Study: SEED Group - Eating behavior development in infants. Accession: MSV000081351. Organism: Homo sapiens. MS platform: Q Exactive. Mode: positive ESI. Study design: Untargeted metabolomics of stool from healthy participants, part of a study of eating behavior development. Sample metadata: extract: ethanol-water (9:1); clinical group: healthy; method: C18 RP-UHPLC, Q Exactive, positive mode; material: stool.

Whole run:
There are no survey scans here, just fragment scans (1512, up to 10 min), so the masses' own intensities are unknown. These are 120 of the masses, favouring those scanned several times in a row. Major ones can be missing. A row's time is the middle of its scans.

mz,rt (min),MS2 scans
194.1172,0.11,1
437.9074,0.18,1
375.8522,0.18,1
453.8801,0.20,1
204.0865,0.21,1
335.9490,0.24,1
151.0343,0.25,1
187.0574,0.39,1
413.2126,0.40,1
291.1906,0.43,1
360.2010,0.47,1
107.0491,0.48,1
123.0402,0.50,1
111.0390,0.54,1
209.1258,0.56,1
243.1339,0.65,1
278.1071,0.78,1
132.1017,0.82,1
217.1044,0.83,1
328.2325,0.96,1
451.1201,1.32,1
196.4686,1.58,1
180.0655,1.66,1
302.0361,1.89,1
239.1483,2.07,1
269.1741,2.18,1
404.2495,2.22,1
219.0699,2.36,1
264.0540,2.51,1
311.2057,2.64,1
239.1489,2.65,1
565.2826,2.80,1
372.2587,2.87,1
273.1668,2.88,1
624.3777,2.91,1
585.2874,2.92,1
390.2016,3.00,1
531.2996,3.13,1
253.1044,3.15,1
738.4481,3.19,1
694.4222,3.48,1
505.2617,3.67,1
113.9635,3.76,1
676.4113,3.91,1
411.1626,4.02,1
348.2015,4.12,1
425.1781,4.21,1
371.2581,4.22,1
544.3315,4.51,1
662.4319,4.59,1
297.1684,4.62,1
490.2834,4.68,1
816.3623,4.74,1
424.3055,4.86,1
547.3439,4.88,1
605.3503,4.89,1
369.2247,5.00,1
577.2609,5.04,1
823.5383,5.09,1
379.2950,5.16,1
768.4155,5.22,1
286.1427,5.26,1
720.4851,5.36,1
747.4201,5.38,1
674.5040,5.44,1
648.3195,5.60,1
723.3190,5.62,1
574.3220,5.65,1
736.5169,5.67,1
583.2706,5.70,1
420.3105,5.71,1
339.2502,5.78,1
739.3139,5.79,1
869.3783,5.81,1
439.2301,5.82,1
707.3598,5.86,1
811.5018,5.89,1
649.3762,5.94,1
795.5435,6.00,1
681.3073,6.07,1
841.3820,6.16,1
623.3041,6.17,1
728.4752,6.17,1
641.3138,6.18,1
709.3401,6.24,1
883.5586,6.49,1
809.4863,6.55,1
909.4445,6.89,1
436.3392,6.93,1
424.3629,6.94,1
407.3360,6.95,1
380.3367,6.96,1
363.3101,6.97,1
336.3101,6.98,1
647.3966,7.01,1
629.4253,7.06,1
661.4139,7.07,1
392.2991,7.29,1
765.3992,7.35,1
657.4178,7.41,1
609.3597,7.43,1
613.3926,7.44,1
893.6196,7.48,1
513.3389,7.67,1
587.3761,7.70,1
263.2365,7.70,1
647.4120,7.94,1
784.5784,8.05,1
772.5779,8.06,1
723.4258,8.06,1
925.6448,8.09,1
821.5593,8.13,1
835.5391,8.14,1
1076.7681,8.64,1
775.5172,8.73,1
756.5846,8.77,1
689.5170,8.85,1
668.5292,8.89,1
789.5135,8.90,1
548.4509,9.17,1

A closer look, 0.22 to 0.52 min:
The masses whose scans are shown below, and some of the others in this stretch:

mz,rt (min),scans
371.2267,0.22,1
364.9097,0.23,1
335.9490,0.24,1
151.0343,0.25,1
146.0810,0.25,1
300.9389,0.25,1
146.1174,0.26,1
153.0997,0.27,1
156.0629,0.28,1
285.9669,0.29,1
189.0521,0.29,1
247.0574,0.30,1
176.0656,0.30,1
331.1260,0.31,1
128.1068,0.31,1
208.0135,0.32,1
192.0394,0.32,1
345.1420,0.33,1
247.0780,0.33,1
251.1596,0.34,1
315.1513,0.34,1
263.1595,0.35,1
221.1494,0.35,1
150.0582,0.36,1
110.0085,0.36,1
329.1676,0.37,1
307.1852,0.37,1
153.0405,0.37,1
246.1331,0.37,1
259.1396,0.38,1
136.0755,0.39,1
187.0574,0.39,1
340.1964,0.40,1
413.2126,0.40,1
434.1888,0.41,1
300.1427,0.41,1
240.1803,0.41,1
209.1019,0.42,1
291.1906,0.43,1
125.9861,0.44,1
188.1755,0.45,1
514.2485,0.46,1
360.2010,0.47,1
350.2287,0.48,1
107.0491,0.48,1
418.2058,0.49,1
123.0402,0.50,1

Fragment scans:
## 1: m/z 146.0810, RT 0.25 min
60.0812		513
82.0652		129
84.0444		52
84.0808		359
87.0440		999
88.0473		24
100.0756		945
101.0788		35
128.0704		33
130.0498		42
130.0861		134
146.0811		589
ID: Ion C6H12NO3+, likely [M+H]+ of C6H11NO3; structure open. (p = 0.96). Class: Carboxylic acids and derivatives.
Ranked candidates for C6H11NO3 [M+H]+:
- CN1CC(O)CC1C(=O)O (0.11)
- O=C(O)C1CCC(O)CN1 (0.03)
- other (0.86)
Peaks:
- 60.0812 = C3H10N+ (C3H2O3 lost)
- 82.0652 = C5H8N+ (CH2O2 + H2O lost)
- 84.0444 = C4H6NO+ (C2H6O2 lost)
- 84.0808 = C5H10N+ (CH2O3 lost)
- 87.0440 = C4H7O2+ (C2H5NO lost)
- 100.0756 = C5H10NO+ (CH2O2 lost)
- 130.0498 = C5H8NO3+ (CH4 lost)
- 146.0811 = C6H12NO3+ (precursor)

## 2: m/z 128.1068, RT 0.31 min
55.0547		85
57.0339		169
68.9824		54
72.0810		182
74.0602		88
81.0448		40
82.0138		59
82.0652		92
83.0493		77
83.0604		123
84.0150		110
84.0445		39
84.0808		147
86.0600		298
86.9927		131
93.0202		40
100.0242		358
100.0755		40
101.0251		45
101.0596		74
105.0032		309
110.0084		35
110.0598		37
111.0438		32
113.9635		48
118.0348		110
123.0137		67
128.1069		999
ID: Ion formula C7H14NO+; adduct and structure open. A better scan would help confirm this.

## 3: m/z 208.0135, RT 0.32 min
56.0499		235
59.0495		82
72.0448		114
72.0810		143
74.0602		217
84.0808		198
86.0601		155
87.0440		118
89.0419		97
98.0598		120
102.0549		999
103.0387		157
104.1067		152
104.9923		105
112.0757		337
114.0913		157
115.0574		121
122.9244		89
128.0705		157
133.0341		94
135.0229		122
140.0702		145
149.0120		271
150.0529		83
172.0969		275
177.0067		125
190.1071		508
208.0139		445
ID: Reads as inorganic or metal-containing ion. A better scan would help confirm this. (p = 0.78)

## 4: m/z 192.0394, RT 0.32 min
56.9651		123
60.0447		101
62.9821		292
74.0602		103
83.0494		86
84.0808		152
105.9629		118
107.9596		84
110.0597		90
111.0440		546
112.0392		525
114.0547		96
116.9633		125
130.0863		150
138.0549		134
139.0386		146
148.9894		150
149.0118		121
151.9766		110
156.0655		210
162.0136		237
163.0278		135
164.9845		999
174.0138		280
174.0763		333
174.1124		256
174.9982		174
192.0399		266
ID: Fragments with one fitting formula: 114.0547 C5H8NO2+, 112.0392 C5H6NO2+, 60.0447 C2H6NO+. No formula scored well. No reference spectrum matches.

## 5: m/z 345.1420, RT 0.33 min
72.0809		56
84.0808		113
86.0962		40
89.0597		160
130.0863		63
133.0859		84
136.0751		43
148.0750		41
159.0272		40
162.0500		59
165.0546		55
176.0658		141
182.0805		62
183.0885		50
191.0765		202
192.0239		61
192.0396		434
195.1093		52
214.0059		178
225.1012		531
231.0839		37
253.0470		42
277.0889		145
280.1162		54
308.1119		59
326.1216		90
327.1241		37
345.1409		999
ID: Fragments with one fitting formula: 130.0863 C6H12NO2+, 89.0597 C4H9O2+, 86.0962 C5H12N+, 84.0808 C5H10N+, 72.0809 C4H10N+. No formula scored well. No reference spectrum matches.

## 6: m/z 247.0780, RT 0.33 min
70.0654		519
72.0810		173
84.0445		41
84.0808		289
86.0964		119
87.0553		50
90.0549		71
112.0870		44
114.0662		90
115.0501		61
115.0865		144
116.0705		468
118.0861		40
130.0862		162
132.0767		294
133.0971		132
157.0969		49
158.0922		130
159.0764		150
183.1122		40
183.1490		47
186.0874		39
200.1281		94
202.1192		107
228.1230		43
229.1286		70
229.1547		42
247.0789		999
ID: No formula scored well. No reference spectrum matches.

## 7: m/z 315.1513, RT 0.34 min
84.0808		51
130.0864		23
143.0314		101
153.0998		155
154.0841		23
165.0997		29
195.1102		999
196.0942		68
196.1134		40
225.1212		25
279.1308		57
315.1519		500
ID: Ion formula probably C12H24N2NaO6+. (p = 0.79).
Peaks:
- 84.0808 = C5H10N+
- 143.0314 = C4H8NaO4+
- 153.0998 = C6H14N2NaO+
- 195.1102 = C8H16N2NaO2+
- 196.0942 = C8H15NNaO3+
- 315.1519 = C12H24N2NaO6+ (precursor)

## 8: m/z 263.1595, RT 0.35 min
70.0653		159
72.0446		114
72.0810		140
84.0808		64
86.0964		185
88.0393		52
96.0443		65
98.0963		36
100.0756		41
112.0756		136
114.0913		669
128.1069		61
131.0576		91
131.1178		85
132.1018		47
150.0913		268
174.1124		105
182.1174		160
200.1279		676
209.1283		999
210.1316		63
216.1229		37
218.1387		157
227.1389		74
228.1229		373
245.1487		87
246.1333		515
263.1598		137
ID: Ion C11H23N2O5+, likely [M+H]+ of C11H22N2O5; structure open. (p = 0.86).
Ranked candidates for C11H22N2O5 [M+H]+:
- CC(=O)NCCCCNCC(=O)C(O)C(O)CO (in silico) (0.10)
- other (0.90)
Peaks:
- 70.0653 = C4H8N+
- 72.0446 = C3H6NO+
- 72.0810 = C4H10N+
- 84.0808 = C5H10N+
- 86.0964 = C5H12N+
- 88.0393 = C3H6NO2+
- 96.0443 = C5H6NO+
- 100.0756 = C5H10NO+
- 112.0756 = C6H10NO+
- 114.0913 = C6H12NO+
- 128.1069 = C7H14NO+
- 131.1178 = C6H15N2O+
- 132.1018 = C6H14NO2+
- 150.0913 = C9H12NO+
- 174.1124 = C8H16NO3+ (C3H7NO2 lost)
- 182.1174 = C10H16NO2+
- 200.1279 = C10H18NO3+ (CH5NO2 lost)
- 209.1283 = C11H17N2O2+ (3 H2O lost)
- 218.1387 = C10H20NO4+ (CH3NO lost)
- 227.1389 = C11H19N2O3+ (2 H2O lost)
- 228.1229 = C11H18NO4+ (H2O + NH3 lost)
- 245.1487 = C11H21N2O4+ (H2O lost)
- 246.1333 = C11H20NO5+ (NH3 lost)
- 263.1598 = C11H23N2O5+ (precursor)

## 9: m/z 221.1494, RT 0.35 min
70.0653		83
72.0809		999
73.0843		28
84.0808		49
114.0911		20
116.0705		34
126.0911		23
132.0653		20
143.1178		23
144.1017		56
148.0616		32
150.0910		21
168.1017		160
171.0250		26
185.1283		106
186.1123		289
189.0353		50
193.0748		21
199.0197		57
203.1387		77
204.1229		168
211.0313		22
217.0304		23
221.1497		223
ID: Ion C9H21N2O4+, likely [M+H]+ of C9H20N2O4; structure open. (p = 0.98).
Ranked candidates for C9H20N2O4 [M+H]+:
- NCCCCNCC(=O)C(O)C(O)CO (in silico) (0.18)
- 2-(4-aminobutylamino)oxane-3,4,5-triol, NCCCCNC1OCC(O)C(O)C1O (0.07)
- other (0.75)
Peaks:
- 70.0653 = C4H8N+
- 72.0809 = C4H10N+
- 84.0808 = C5H10N+
- 144.1017 = C7H14NO2+ (C2H7NO2 lost)
- 168.1017 = C9H14NO2+ (2 H2O + NH3 lost)
- 185.1283 = C9H17N2O2+ (2 H2O lost)
- 186.1123 = C9H16NO3+ (H2O + NH3 lost)
- 203.1387 = C9H19N2O3+ (H2O lost)
- 204.1229 = C9H18NO4+ (NH3 lost)
- 221.1497 = C9H21N2O4+ (precursor)

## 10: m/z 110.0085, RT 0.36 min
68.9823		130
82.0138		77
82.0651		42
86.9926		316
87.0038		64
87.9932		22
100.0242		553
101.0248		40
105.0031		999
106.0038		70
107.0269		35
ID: Likely magnesium adduct ion: MgC3H4NO2+. (p = 0.96)

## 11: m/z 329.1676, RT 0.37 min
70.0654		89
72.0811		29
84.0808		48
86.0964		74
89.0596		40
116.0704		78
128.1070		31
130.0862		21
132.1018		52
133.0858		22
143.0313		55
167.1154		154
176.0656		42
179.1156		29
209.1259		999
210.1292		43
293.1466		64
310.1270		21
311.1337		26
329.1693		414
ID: Ion C13H26N2NaO6+, likely [M+Na]+ of C13H26N2O6; structure open. (p = 0.95).
Ranked candidates for C13H26N2O6 [M+Na]+:
- CC(=O)NCCCCCNC(C=O)C(O)C(O)C(O)CO (in silico) (0.05)
- CC(=O)NCCCCCNC1OC(CO)C(O)C(O)C1O (in silico) (0.05)
- CC(=O)NCCCCCNC1C(O)OC(CO)C(O)C1O (in silico) (0.03)
- other (0.87)
Peaks:
- 70.0654 = C4H8N+
- 84.0808 = C5H10N+
- 86.0964 = C5H12N+
- 89.0596 = C4H9O2+
- 116.0704 = C5H10NO2+
- 132.1018 = C6H14NO2+
- 143.0313 = C4H8NaO4+
- 167.1154 = C7H16N2NaO+
- 209.1259 = C9H18N2NaO2+
- 329.1693 = C13H26N2NaO6+ (precursor)

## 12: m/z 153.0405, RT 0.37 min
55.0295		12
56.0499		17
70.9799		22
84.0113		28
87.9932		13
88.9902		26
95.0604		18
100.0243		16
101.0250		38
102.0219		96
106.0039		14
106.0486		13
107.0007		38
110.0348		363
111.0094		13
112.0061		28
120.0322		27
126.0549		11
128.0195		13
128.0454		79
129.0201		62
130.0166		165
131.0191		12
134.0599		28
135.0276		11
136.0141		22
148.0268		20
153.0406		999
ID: Ion C5H5N4O2+, likely [M+H]+ of C5H4N4O2; structure open.

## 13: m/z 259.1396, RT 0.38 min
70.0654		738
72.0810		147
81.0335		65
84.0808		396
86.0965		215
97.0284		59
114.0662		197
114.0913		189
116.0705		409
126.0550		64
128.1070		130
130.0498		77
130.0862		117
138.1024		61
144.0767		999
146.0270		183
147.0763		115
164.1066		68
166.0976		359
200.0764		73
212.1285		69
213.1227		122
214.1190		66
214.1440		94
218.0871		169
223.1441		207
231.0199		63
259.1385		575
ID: Ion formula probably C10H19N4O4+. (p = 0.53).
Peaks:
- 70.0654 = C4H8N+
- 72.0810 = C4H10N+
- 81.0335 = C5H5O+
- 84.0808 = C5H10N+
- 86.0965 = C5H12N+
- 97.0284 = C5H5O2+
- 114.0662 = C4H8N3O+
- 114.0913 = C6H12NO+
- 116.0705 = C5H10NO2+
- 126.0550 = C6H8NO2+
- 128.1070 = C7H14NO+
- 130.0498 = C5H8NO3+
- 130.0862 = C6H12NO2+
- 138.1024 = C7H12N3+
- 144.0767 = C5H10N3O2+
- 147.0763 = C5H11N2O3+
- 166.0976 = C8H12N3O+ (C2H7NO3 lost)
- 214.1190 = C9H16N3O3+ (CH3NO lost)
- 259.1385 = C10H19N4O4+ (precursor)

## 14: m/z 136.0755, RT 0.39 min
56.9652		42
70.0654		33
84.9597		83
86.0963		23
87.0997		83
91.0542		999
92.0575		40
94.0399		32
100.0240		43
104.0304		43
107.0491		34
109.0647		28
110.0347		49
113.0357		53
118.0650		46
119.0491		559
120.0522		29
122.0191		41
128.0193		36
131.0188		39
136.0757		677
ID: Ion formula C8H10NO+; adduct and structure open. A better scan would help confirm this. (p = 0.98).
Peaks:
- 91.0542 = C7H7+ (CH3NO lost)
- 118.0650 = C8H8N+ (H2O lost)
- 119.0491 = C8H7O+ (NH3 lost)
- 136.0757 = C8H10NO+ (precursor)

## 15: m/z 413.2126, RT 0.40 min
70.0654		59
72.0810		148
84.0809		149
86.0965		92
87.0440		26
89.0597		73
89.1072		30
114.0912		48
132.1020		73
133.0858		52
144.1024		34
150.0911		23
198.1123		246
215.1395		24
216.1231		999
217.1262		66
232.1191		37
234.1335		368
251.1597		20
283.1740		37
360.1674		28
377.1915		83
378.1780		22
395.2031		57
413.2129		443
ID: Ion C16H33N2O10+, likely [M+H]+ of C16H32N2O10; structure open. (p = 0.92).
Ranked candidates for C16H32N2O10 [M+H]+:
- O=C(CNCCCCNCC(=O)C(O)C(O)C(O)CO)C(O)C(O)C(O)CO (in silico) (0.06)
- OC1COC(O)(CNCCCCNCC2(O)OCC(O)C(O)C2O)C(O)C1O (in silico) (0.05)
- other (0.89)
Peaks:
- 70.0654 = C4H8N+
- 72.0810 = C4H10N+
- 84.0809 = C5H10N+
- 86.0965 = C5H12N+
- 89.0597 = C4H9O2+
- 114.0912 = C6H12NO+
- 132.1020 = C6H14NO2+
- 198.1123 = C10H16NO3+
- 216.1231 = C10H18NO4+
- 234.1335 = C10H20NO5+
- 377.1915 = C16H29N2O8+ (2 H2O lost)
- 395.2031 = C16H31N2O9+ (H2O lost)
- 413.2129 = C16H33N2O10+ (precursor)

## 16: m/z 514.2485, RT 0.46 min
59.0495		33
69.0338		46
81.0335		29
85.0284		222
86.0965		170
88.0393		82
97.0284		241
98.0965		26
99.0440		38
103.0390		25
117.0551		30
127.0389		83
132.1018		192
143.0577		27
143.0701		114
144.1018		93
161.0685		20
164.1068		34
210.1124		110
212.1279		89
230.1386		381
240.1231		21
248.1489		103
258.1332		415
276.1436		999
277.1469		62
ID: The ion is best explained as C21H40NO13+.
Peaks:
- 69.0338 = C4H5O+
- 85.0284 = C4H5O2+
- 86.0965 = C5H12N+
- 88.0393 = C3H6NO2+
- 97.0284 = C5H5O2+
- 127.0389 = C6H7O3+
- 132.1018 = C6H14NO2+
- 143.0701 = C7H11O3+
- 144.1018 = C7H14NO2+
- 210.1124 = C11H16NO3+
- 212.1279 = C11H18NO3+
- 230.1386 = C11H20NO4+
- 248.1489 = C11H22NO5+
- 258.1332 = C12H20NO5+
- 276.1436 = C12H22NO6+

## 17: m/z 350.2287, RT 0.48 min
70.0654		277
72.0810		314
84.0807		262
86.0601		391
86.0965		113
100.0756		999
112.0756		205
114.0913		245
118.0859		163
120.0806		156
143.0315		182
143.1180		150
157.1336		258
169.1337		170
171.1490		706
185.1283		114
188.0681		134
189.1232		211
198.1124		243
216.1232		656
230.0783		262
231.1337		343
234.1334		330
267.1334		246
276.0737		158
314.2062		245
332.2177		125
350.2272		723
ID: Ion C15H32N3O6+, likely [M+H]+ of C15H31N3O6; structure open. (p = 0.73).
Peaks:
- 70.0654 = C4H8N+
- 72.0810 = C4H10N+
- 84.0807 = C5H10N+
- 86.0601 = C4H8NO+
- 86.0965 = C5H12N+
- 100.0756 = C5H10NO+
- 112.0756 = C6H10NO+
- 114.0913 = C6H12NO+
- 118.0859 = C5H12NO2+
- 120.0806 = C8H10N+
- 143.0315 = C4H5N3O3+•
- 143.1180 = C7H15N2O+
- 157.1336 = C8H17N2O+
- 169.1337 = C9H17N2O+
- 171.1490 = C9H19N2O+
- 185.1283 = C9H17N2O2+
- 189.1232 = C8H17N2O3+
- 216.1232 = C10H18NO4+
- 231.1337 = C10H19N2O4+
- 234.1334 = C10H20NO5+
- 314.2062 = C15H28N3O4+ (2 H2O lost)
- 332.2177 = C15H30N3O5+ (H2O lost)
- 350.2272 = C15H32N3O6+ (precursor)

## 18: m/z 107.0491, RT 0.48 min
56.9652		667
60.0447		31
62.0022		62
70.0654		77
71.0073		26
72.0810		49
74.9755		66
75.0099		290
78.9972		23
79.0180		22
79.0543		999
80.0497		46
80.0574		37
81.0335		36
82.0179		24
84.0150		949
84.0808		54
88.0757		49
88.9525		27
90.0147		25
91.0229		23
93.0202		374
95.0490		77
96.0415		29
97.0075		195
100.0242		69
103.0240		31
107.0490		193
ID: Ion formula C7H7O+; adduct and structure open. Much of the strong signal is not assigned to this ion.

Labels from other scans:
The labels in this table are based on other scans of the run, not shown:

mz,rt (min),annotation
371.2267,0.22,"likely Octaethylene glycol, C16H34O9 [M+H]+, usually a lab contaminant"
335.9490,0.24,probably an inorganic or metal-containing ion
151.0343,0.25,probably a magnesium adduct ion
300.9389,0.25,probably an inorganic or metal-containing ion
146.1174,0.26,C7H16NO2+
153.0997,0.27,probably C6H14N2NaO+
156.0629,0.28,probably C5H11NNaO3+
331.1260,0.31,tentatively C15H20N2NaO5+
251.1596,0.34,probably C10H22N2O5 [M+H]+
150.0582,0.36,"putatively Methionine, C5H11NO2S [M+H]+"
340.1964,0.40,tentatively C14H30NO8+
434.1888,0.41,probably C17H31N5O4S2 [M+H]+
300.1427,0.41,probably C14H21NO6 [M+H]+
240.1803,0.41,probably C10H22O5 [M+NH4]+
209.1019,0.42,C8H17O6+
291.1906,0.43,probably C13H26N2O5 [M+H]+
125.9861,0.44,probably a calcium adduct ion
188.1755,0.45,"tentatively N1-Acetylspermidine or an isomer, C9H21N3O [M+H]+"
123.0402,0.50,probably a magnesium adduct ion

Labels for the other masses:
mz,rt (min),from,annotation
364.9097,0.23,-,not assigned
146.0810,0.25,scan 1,probably C6H11NO3 [M+H]+
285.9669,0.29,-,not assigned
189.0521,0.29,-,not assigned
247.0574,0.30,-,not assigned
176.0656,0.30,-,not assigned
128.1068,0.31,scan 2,probably C7H14NO+
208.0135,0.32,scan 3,probably an inorganic or metal-containing ion
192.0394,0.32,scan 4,not assigned
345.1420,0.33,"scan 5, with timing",probably [M+K]+ of the molecule that gives 329.1676 (C13H26N2O6)
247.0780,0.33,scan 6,not assigned
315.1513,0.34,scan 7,tentatively C12H24N2NaO6+
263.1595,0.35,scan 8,probably C11H22N2O5 [M+H]+
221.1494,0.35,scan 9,probably C9H20N2O4 [M+H]+
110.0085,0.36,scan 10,probably a magnesium adduct ion
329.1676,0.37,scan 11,probably C13H26N2O6 [M+Na]+
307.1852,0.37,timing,probably [M+H]+ of the molecule that gives 329.1676 (C13H26N2O6)
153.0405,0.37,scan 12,probably C5H4N4O2 [M+H]+
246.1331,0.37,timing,probably [M+H-NH3]+ of the molecule that gives 263.1595 (C11H22N2O5)
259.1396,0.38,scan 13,tentatively C10H19N4O4+
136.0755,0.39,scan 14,probably C8H10NO+
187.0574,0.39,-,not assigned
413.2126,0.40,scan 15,probably C16H32N2O10 [M+H]+
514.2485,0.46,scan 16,C21H40NO13+
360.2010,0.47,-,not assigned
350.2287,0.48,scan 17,probably C15H31N3O6 [M+H]+
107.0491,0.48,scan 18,probably C7H7O+ (the spectrum may be mixed)
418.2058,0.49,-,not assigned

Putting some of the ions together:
- At 0.35 min, 2 masses probably come from one molecule, C11H22N2O5: 263.1595 [M+H]+ and 246.1331 [M+H-NH3]+.
- At 0.37 min, 3 masses probably come from one molecule, C13H26N2O6: 329.1676 [M+Na]+, 307.1852 [M+H]+ and 345.1420 [M+K]+.